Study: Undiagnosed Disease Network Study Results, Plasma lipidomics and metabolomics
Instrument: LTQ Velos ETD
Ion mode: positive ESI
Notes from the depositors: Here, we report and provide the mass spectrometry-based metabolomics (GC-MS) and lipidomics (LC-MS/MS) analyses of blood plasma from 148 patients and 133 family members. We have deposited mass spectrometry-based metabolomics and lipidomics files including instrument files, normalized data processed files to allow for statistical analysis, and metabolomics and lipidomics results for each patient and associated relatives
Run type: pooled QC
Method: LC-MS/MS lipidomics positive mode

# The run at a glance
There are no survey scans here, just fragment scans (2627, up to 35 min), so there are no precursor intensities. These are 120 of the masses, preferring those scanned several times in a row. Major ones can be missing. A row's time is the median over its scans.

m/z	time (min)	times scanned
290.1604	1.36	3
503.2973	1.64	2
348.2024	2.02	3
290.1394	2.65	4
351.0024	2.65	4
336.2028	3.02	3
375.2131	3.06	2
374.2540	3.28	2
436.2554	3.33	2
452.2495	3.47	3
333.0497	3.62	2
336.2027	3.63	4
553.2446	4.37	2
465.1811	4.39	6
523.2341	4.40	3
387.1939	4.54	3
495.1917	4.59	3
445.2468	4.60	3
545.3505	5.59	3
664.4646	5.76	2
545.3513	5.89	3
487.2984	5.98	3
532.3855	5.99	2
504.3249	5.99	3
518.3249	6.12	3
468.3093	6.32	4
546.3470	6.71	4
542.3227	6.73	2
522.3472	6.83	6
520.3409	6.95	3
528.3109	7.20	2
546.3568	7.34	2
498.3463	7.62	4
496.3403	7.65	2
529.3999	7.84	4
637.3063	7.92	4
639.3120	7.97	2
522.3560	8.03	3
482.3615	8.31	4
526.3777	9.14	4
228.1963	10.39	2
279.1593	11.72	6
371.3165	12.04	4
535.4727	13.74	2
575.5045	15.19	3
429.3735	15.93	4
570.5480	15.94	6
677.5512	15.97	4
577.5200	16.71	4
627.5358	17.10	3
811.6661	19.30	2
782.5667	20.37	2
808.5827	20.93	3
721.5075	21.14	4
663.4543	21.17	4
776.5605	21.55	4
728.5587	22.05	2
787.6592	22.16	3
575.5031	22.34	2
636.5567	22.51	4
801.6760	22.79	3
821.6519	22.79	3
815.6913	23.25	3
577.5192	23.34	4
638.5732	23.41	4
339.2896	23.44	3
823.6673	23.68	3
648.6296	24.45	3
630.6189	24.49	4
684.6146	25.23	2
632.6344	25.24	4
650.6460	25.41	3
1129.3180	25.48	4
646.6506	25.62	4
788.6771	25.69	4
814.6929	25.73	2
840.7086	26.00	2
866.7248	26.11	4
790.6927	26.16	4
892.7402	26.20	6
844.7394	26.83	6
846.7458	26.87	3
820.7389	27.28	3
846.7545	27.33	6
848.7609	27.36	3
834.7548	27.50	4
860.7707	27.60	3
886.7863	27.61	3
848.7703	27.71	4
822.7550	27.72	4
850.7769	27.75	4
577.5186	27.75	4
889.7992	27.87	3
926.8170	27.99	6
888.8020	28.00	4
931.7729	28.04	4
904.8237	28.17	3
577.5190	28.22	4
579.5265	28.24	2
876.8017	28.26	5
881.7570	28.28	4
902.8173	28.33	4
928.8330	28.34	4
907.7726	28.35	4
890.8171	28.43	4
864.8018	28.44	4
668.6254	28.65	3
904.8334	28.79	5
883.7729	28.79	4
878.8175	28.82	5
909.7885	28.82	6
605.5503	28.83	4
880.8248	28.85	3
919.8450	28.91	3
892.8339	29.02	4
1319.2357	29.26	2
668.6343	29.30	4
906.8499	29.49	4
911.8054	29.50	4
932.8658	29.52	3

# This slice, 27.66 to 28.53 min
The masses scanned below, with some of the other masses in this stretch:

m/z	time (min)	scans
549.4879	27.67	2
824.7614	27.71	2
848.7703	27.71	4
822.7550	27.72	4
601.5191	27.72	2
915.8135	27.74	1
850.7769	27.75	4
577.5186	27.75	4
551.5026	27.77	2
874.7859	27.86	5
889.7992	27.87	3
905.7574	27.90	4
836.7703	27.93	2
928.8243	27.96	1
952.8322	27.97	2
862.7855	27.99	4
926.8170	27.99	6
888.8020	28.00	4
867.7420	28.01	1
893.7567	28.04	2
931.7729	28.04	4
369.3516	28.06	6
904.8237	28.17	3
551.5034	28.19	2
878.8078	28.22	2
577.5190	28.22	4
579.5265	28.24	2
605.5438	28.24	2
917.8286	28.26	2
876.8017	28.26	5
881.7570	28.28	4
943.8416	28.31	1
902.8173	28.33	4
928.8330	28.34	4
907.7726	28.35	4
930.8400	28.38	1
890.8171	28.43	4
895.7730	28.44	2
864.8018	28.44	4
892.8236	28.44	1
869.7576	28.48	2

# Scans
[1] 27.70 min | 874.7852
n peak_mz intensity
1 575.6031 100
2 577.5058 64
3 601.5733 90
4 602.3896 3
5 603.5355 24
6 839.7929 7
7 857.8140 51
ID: Ion formula probably C55H104NO6+. This scan alone may not settle the call.
Peaks: 577.5058 = C36H67NO4+•; 603.5355 = C39H71O4+

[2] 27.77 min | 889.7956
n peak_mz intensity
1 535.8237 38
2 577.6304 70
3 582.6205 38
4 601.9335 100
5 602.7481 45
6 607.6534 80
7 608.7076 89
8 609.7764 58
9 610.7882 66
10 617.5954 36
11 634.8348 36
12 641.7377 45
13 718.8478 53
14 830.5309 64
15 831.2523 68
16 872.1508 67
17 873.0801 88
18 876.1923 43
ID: Ion formula probably C55H105N2O6+. Another ion of the same compound would help confirm this.

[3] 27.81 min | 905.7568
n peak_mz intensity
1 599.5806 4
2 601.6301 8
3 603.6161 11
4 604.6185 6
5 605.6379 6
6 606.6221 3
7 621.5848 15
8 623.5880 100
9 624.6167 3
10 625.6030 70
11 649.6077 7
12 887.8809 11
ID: Ion formula probably C59H101O6+. This scan alone may not settle the call.

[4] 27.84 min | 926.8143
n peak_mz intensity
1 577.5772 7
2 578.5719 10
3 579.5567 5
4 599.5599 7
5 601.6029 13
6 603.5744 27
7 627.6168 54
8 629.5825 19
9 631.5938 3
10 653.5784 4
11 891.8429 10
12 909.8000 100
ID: The ion is C59H108NO6+. This scan alone may not settle the call.

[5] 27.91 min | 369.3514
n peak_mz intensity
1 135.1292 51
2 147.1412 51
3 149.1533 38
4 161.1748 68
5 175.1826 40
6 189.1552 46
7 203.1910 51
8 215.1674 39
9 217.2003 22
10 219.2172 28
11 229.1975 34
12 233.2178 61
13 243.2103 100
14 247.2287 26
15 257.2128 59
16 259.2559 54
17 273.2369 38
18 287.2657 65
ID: Ion formula probably C27H45+. This scan alone may not settle the call. Some main peaks are unassigned, so the spectrum may be mixed.

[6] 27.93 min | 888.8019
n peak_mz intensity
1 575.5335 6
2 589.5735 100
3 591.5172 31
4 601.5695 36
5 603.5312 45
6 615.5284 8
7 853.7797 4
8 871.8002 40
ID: Ion formula probably C56H106NO6+. This scan alone may not settle the call.

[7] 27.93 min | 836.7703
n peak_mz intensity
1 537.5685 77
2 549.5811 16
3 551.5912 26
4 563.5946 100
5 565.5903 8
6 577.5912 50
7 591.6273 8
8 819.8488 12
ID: Ion formula probably C52H102NO6+. This scan alone may not settle the call.

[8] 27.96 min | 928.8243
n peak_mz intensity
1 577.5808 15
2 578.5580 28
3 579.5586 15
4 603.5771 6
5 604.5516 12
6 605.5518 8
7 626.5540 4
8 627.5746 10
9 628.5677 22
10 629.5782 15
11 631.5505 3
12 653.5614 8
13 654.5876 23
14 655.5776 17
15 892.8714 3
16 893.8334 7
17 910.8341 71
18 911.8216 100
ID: The ion is C59H108NO6+. What was isolated is the M+2 isotope of that ion.

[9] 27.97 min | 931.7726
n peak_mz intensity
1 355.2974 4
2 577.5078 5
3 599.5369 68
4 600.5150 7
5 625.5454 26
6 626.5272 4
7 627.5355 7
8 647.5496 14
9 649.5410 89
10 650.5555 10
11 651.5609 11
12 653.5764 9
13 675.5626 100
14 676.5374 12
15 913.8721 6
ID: The ion is C59H104NaO6+. This scan alone may not settle the call.

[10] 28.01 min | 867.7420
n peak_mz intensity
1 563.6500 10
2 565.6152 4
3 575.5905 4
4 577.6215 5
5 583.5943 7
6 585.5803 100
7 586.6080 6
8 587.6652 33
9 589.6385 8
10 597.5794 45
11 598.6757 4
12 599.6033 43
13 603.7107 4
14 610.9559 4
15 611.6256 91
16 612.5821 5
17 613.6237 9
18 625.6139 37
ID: Ion formula probably C54H100NaO6+. This scan alone may not settle the call.

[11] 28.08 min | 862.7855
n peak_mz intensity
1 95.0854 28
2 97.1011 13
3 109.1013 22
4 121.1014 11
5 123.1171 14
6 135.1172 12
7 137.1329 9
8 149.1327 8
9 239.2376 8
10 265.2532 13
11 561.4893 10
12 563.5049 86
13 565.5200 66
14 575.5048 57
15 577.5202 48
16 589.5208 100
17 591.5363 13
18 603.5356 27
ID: [M+NH4]+ of TG 51:2, C54H100O6 (rule-based lipid annotation).
Peaks: 95.0854 = C7H11+; 97.1011 = C7H13+; 109.1013 = C8H13+; 121.1014 = C9H13+; 123.1171 = C9H15+; 135.1172 = C10H15+; 137.1329 = C10H17+; 149.1327 = C11H17+; 239.2376 = C16H31O+; 265.2532 = C18H33O+; 561.4893 = C36H65O4+; 563.5049 = C36H67O4+; 565.5200 = C36H69O4+; 575.5048 = C37H67O4+; 577.5202 = C37H69O4+; 589.5208 = C38H69O4+; 591.5363 = C38H71O4+; 603.5356 = C39H71O4+

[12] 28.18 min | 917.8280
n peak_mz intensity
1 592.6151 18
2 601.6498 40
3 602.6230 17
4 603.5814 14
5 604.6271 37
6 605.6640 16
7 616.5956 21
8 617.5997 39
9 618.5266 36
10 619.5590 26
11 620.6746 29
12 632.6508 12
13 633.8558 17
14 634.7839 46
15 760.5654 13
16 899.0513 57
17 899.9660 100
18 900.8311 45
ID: Ion formula probably C57H109N2O6+. Another ion of the same compound would help confirm this.

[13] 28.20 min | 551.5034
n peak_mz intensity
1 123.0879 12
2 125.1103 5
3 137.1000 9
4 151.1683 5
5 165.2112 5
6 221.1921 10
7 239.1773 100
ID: The ion is C35H67O4+. This scan alone may not settle the call.

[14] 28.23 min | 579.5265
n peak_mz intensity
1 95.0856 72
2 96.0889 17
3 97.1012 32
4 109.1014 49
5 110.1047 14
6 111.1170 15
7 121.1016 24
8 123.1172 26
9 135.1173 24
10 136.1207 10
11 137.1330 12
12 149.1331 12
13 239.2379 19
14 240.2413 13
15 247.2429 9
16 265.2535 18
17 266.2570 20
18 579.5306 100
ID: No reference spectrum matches. Formula candidates: C39H67N2O+ 0.15. Small ions: 149.1331 C11H17+, 137.1330 C10H17+, 135.1173 C10H15+, 123.1172 C9H15+, 121.1016 C9H13+, 111.1170 C8H15+, 109.1014 C8H13+, 97.1012 C7H13+, 95.0856 C7H11+.

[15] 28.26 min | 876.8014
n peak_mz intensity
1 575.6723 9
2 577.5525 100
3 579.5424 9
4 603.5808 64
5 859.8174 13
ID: The ion is C55H106NO6+. This scan alone may not settle the call.

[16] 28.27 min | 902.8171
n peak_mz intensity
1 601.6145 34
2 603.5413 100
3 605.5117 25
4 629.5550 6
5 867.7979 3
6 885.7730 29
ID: The ion is C57H108NO6+. This scan alone may not settle the call.

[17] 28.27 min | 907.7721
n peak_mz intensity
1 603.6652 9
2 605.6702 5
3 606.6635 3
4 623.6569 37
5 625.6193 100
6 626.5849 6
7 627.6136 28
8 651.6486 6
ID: The ion is C57H104NaO6+. This scan alone may not settle the call.

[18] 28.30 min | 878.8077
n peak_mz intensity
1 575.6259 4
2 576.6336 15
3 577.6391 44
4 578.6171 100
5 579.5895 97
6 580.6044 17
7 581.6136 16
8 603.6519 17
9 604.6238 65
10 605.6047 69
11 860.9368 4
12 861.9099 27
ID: Ion formula probably C55H106NO6+. What was isolated is the M+2 isotope of that ion.

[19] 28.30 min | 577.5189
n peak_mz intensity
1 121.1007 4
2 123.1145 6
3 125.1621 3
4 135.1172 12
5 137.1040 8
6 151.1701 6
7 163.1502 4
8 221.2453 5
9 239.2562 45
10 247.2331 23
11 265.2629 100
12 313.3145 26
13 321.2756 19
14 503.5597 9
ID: The ion is C37H69O4+. This scan alone may not settle the call.

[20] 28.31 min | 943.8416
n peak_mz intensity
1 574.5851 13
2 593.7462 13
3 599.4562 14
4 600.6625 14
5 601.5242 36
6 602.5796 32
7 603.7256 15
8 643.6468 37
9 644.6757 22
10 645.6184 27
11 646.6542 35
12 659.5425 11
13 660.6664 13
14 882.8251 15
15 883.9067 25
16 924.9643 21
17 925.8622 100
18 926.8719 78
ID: Ion formula probably C59H111N2O6+. Another ion of the same compound would help confirm this.

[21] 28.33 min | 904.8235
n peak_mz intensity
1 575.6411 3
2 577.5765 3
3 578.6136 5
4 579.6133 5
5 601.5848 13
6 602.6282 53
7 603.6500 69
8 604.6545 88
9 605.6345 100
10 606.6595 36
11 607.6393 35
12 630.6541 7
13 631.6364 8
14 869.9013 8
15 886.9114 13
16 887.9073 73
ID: The ion is C57H108NO6+. What was isolated is the M+2 isotope of that ion.

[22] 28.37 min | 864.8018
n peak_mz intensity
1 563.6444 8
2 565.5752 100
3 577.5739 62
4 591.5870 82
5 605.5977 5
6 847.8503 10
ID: The ion is C54H106NO6+. This scan alone may not settle the call.

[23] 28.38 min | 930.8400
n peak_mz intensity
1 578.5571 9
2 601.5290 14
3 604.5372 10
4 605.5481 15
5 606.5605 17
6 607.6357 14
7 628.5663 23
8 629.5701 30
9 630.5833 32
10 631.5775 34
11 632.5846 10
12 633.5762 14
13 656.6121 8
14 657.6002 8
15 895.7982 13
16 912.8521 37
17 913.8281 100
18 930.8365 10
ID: Ion formula probably C59H110NO6+. What was isolated is the M+2 isotope of that ion.

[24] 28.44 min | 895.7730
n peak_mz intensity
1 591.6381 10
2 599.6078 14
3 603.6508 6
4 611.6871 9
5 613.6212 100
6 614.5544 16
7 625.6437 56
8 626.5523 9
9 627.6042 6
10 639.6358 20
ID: The ion is C56H104NaO6+. This scan alone may not settle the call.

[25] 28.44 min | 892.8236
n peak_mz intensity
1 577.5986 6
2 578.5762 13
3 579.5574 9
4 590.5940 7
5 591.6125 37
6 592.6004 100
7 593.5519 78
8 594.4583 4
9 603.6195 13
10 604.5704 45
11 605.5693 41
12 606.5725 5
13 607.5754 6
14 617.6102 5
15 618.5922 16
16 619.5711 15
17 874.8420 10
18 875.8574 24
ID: The ion is C56H108NO6+. What was isolated is the M+2 isotope of that ion.

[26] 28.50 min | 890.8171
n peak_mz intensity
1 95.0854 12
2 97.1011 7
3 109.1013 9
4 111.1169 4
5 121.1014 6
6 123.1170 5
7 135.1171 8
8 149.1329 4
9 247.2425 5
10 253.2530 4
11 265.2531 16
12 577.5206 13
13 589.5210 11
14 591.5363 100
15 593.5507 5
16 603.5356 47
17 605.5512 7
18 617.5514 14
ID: Level 3: TG 53:2 | C56H104O6 | [M+NH4]+. Only the total of carbons and double bonds is known.
Peaks: 95.0854 = C7H11+; 97.1011 = C7H13+; 109.1013 = C8H13+; 121.1014 = C9H13+; 123.1170 = C9H15+; 135.1171 = C10H15+; 149.1329 = C11H17+; 247.2425 = C18H31+; 265.2531 = C18H33O+; 577.5206 = C37H69O4+; 589.5210 = C38H69O4+; 591.5363 = C38H71O4+; 593.5507 = C38H73O4+; 603.5356 = C39H71O4+; 605.5512 = C39H73O4+; 617.5514 = C40H73O4+

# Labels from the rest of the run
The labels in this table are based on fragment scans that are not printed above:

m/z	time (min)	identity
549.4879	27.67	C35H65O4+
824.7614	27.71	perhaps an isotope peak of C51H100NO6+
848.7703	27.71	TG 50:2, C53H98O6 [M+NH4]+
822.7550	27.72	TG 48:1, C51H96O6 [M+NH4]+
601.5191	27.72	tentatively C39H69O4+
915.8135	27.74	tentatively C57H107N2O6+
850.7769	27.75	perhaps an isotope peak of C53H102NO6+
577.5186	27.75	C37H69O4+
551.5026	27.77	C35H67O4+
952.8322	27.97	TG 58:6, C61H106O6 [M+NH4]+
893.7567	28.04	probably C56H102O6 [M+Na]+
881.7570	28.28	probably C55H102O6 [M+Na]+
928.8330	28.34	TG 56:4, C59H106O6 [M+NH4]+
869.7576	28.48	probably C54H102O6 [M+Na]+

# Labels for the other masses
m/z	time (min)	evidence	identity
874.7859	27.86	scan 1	tentatively C55H104NO6+
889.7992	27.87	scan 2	tentatively C55H105N2O6+
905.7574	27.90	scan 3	tentatively C59H101O6+
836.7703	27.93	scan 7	tentatively C52H102NO6+
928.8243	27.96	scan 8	perhaps an isotope peak of C59H108NO6+
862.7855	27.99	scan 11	TG 51:2, C54H100O6 [M+NH4]+
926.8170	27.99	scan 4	probably C59H108NO6+
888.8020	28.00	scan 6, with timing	probably [M+NH4]+ of the molecule that gives 893.7567 (C56H102O6)
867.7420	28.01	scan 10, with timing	probably [M+Na]+ of the molecule that gives 862.7855 (TG 51:2)
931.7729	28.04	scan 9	probably C59H104NaO6+
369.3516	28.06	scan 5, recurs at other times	tentatively C27H45+ (the spectrum may be mixed) (perhaps background, or a peak's tail)
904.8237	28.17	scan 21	perhaps an isotope peak of C57H108NO6+
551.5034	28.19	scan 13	probably C35H67O4+
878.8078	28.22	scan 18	perhaps an isotope peak of C55H106NO6+
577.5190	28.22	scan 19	probably C37H69O4+
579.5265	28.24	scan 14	no label
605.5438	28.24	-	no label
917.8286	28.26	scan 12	tentatively C57H109N2O6+
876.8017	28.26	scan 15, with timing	probably [M+NH4]+ of the molecule that gives 881.7570 (C55H102O6)
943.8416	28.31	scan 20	tentatively C59H111N2O6+
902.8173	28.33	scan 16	probably C57H108NO6+
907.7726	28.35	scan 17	probably C57H104NaO6+
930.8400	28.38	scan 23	perhaps an isotope peak of C59H110NO6+
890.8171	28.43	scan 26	TG 53:2, C56H104O6 [M+NH4]+
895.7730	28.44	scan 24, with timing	probably [M+Na]+ of the molecule that gives 890.8171 (TG 53:2)
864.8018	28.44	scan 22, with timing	probably [M+NH4]+ of the molecule that gives 869.7576 (C54H102O6)
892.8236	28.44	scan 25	perhaps an isotope peak of C56H108NO6+

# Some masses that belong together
- At 27.99 min, 2 masses probably come from one molecule, TG 51:2 (C54H100O6): 862.7855 [M+NH4]+ and 867.7420 [M+Na]+.
- At 28.04 min, 2 masses probably come from one molecule, C56H102O6: 893.7567 [M+Na]+ and 888.8020 [M+NH4]+.
- At 28.28 min, 2 masses probably come from one molecule, C55H102O6: 881.7570 [M+Na]+ and 876.8017 [M+NH4]+.
- At 28.43 min, 2 masses probably come from one molecule, TG 53:2 (C56H104O6): 890.8171 [M+NH4]+ and 895.7730 [M+Na]+.
- At 28.48 min, 2 masses probably come from one molecule, C54H102O6: 869.7576 [M+Na]+ and 864.8018 [M+NH4]+.